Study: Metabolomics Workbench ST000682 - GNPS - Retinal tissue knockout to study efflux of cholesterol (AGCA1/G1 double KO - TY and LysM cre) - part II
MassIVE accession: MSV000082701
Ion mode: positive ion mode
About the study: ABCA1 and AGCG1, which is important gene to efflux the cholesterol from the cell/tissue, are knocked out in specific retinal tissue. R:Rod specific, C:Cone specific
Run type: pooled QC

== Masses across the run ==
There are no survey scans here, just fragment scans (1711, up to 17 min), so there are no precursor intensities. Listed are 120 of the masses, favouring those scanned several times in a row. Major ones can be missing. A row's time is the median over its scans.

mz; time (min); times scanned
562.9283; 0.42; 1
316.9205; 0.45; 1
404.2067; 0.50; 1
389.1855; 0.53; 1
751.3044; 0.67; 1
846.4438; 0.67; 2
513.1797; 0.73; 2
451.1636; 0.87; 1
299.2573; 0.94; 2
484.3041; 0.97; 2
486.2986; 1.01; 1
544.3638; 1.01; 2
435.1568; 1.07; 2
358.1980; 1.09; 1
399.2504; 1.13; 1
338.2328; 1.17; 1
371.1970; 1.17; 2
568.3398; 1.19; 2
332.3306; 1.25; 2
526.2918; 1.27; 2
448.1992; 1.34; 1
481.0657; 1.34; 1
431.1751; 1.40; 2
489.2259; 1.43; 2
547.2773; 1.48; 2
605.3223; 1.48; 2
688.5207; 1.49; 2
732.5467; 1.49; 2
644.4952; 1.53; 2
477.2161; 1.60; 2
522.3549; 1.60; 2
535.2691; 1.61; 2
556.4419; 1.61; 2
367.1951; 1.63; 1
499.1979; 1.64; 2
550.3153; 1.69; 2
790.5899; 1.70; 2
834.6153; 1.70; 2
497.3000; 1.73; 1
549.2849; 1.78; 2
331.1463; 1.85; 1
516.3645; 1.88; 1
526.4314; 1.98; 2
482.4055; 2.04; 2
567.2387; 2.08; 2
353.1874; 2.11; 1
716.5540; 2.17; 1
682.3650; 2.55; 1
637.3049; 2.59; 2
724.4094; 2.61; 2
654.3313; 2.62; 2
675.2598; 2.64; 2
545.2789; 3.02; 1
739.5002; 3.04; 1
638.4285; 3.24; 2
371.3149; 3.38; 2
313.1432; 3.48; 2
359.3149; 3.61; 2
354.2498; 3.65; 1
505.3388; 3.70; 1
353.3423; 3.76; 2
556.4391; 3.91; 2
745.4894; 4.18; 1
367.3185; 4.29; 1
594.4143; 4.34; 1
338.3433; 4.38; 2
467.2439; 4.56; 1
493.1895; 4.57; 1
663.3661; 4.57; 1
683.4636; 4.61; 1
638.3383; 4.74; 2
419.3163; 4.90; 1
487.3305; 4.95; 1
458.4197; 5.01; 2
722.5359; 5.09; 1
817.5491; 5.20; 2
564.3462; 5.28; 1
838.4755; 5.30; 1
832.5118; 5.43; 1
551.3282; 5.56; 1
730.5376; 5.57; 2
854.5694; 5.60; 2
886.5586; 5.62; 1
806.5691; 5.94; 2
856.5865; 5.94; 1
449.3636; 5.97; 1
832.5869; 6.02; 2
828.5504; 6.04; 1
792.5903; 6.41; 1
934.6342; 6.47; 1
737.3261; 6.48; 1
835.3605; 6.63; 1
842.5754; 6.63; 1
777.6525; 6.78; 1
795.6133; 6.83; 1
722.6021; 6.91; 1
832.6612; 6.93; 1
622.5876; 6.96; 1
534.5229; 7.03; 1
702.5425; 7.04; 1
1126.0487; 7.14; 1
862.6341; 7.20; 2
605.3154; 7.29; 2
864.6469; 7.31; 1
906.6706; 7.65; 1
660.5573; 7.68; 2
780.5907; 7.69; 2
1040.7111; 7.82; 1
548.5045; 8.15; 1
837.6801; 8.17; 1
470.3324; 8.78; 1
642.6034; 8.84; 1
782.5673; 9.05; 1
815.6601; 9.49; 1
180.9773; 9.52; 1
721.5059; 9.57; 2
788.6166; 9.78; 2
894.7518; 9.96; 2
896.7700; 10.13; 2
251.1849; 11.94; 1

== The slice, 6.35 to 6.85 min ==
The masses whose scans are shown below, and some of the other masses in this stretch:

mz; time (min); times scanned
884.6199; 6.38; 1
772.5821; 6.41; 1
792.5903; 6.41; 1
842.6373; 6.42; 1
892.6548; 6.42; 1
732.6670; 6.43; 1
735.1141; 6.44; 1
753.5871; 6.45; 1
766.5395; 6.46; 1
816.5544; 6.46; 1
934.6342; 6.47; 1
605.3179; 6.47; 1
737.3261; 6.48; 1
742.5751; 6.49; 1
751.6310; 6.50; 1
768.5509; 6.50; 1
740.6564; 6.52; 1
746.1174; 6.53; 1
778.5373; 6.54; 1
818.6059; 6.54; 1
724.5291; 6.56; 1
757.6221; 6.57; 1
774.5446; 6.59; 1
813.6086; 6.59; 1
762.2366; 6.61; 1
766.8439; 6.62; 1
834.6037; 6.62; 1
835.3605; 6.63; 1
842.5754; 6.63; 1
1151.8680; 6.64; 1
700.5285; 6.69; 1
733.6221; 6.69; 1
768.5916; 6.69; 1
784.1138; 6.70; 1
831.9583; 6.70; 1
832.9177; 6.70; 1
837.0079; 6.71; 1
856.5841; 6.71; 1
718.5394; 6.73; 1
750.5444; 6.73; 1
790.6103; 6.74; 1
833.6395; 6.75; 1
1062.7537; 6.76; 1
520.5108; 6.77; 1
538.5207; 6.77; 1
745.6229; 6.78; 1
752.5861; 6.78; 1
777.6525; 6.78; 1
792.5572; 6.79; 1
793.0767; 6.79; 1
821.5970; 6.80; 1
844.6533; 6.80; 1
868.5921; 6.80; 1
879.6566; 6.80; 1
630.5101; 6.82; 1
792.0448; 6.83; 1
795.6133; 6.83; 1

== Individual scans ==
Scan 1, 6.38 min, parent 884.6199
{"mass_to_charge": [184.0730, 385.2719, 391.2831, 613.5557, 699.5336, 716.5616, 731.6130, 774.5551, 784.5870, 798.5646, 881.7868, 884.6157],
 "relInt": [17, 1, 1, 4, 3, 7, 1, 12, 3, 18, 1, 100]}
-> PC 44:9, C52H86NO8P, [M+H]+; phosphatidylcholine by its class-specific fragments.

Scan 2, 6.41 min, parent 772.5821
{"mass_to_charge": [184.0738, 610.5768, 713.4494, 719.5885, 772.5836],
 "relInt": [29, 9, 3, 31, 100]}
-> Best ion formula, uncertain: C43H83NO8P+.

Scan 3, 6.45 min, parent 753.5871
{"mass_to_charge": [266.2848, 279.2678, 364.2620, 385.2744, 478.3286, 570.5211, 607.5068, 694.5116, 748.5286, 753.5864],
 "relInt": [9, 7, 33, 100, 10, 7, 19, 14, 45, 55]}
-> Assigned product ions: 694.5116 C38H74NNaO6P+, 266.2848 C18H36N+. A weak lead: SM 36:1;O2, C41H83N2O6P, [M+Na]+.

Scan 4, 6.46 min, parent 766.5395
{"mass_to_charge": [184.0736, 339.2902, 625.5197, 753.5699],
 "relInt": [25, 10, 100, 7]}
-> Composition C43H77NO8P+; not identified further.

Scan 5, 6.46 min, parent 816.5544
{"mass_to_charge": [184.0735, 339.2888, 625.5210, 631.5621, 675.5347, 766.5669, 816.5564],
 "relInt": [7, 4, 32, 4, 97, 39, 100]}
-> Fragment formulas: 339.2888 C21H39O3+, 184.0735 C5H15NO4P+. Composition C47H79NO8P+; not identified further.

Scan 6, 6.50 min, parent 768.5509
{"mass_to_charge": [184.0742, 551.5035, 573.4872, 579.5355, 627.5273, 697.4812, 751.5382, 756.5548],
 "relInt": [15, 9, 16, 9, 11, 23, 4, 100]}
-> Peaks explained: 697.4812 C39H70O8P+, 579.5355 C37H71O4+, 573.4872 C37H65O4+, 184.0742 C5H15NO4P+. Best ion formula, uncertain: C43H79NO8P+.

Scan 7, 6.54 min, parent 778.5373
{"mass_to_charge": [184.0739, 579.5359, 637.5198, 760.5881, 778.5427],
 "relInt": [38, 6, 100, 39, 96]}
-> Assigned ions: 579.5359 C37H71O4+, 184.0739 C5H15NO4P+. Composition C44H77NO8P+; not identified further.

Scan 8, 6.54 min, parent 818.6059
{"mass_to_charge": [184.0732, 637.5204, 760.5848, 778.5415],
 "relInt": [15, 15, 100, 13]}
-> Best ion formula, uncertain: C48H85NO7P+. A better scan would help confirm this. Some main peaks are unassigned, so the spectrum may be mixed.

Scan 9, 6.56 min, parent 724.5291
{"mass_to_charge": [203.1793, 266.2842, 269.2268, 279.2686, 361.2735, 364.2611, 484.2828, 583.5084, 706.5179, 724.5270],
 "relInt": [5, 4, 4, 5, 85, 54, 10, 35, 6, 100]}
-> A weak lead: PE O-36:5, C41H74NO7P, [M+H]+.

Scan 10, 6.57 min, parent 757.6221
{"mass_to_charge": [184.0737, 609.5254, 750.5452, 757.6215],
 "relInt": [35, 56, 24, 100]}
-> Level 3: SM 38:2;O2 | C43H85N2O6P | [M+H]+.

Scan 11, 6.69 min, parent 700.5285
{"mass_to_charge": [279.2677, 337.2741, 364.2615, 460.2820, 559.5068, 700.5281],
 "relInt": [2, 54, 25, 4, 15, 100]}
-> Assigned product ions: 559.5068 C37H67O3+, 460.2820 C23H43NO6P+, 337.2741 C21H37O3+, 279.2677 C19H35O+. Composition C39H75NO7P+; not identified further. Class: Glycerophospholipids.

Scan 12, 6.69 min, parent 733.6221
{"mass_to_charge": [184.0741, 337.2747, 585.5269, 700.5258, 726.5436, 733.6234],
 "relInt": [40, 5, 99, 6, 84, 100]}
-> Likely formula C41H85N2O6P ([M+H]+, ion C41H86N2O6P+).

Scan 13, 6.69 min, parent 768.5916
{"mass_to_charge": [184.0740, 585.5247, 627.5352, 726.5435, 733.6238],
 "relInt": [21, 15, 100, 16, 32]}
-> Fragment formulas: 726.5435 C41H77NO7P+, 627.5352 C41H71O4+, 184.0740 C5H15NO4P+. Best ion formula, uncertain: C44H83NO7P+.

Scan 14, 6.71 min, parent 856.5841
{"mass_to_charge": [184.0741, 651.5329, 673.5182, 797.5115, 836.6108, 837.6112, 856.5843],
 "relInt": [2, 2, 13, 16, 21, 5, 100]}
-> Best ion formula, uncertain: C48H84NNaO8P+.

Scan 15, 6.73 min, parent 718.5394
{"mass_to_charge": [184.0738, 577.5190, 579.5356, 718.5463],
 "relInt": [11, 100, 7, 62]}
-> Precursor ion composition C39H77NO8P+; no structure assigned.

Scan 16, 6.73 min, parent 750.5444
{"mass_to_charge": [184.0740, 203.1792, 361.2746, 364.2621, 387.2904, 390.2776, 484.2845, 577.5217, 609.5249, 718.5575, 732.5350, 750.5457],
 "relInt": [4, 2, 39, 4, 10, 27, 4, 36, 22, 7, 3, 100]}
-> Composition C43H77NO7P+; not identified further. Class: Glycerophospholipids.

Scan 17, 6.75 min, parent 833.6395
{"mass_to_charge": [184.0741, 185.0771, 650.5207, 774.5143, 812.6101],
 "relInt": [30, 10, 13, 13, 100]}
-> Best ion formula, uncertain: C45H90N2O9P+.

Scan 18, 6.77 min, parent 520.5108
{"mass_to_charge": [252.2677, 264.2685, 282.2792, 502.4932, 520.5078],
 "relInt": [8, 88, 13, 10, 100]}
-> Fragment formulas: 282.2792 C18H36NO+, 264.2685 C18H34N+, 252.2677 C17H34N+. Composition C34H66NO2+; not identified further.

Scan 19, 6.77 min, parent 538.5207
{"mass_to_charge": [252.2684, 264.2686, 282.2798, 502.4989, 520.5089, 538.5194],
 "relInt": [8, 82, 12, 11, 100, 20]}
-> ceramide; Cer 18:1;O2/16:0; C34H67NO3; [M+H]+.

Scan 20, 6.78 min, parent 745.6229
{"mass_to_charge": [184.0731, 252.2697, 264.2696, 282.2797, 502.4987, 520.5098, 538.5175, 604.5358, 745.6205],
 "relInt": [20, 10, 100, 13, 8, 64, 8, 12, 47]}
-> Likely the lipid SM 37:1;O2 (C42H85N2O6P, [M+H]+).

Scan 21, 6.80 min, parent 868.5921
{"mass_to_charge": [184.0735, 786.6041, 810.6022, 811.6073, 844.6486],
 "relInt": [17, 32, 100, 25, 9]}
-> Best ion formula, uncertain: C51H83NO8P+.

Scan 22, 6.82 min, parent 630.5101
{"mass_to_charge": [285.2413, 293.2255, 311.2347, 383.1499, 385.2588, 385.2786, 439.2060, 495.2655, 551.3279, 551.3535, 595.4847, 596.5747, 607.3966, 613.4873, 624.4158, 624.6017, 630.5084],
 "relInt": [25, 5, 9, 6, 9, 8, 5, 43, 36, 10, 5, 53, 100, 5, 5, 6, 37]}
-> Best ion formula, uncertain: C39H68NO5+. Some main peaks are unassigned, so the spectrum may be mixed.

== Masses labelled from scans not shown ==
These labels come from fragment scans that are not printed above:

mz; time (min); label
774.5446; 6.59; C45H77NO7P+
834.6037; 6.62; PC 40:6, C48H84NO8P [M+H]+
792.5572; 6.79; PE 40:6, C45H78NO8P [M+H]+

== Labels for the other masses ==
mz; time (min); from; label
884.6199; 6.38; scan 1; PC 44:9, C52H86NO8P [M+H]+
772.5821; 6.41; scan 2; tentatively C43H83NO8P+
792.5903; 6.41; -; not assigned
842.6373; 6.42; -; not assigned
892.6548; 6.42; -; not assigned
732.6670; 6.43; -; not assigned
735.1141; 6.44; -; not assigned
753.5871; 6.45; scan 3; tentatively SM 36:1;O2, C41H83N2O6P [M+Na]+
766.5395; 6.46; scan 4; C43H77NO8P+
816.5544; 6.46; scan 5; C47H79NO8P+
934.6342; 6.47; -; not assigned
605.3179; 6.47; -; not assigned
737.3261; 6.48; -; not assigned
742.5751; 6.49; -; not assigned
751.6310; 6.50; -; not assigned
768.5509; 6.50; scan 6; tentatively C43H79NO8P+
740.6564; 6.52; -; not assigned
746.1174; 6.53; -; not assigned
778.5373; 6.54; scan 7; C44H77NO8P+
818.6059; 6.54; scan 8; tentatively C48H85NO7P+ (the spectrum may be mixed)
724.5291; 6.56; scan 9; tentatively PE O-36:5, C41H74NO7P [M+H]+
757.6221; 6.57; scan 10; SM 38:2;O2, C43H85N2O6P [M+H]+
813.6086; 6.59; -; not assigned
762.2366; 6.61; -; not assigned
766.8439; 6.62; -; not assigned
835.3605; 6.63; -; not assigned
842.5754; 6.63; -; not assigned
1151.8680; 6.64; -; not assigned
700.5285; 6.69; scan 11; C39H75NO7P+
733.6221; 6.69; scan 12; probably C41H85N2O6P [M+H]+
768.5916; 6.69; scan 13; tentatively C44H83NO7P+
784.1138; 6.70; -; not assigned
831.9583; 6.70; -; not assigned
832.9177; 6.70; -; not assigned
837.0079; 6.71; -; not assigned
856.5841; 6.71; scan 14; tentatively C48H84NNaO8P+
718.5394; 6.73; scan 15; C39H77NO8P+
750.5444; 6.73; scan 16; C43H77NO7P+
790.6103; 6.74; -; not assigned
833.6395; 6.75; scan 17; tentatively C45H90N2O9P+
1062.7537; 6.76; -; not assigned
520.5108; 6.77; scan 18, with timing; probably [M+H-H2O]+ of the molecule that gives 538.5207 (Cer 18:1;O2/16:0)
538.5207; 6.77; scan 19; Cer 18:1;O2/16:0, C34H67NO3 [M+H]+
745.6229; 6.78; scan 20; likely SM 37:1;O2, C42H85N2O6P [M+H]+
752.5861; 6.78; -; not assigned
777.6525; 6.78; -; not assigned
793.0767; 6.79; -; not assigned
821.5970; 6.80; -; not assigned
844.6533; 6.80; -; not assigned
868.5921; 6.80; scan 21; tentatively C51H83NO8P+
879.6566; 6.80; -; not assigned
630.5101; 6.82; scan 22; tentatively C39H68NO5+ (the spectrum may be mixed)
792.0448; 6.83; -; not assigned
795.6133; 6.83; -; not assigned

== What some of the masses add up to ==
- At 6.77 min, 2 masses probably come from one molecule, Cer 18:1;O2/16:0 (C34H67NO3): 538.5207 [M+H]+ and 520.5108 [M+H-H2O]+.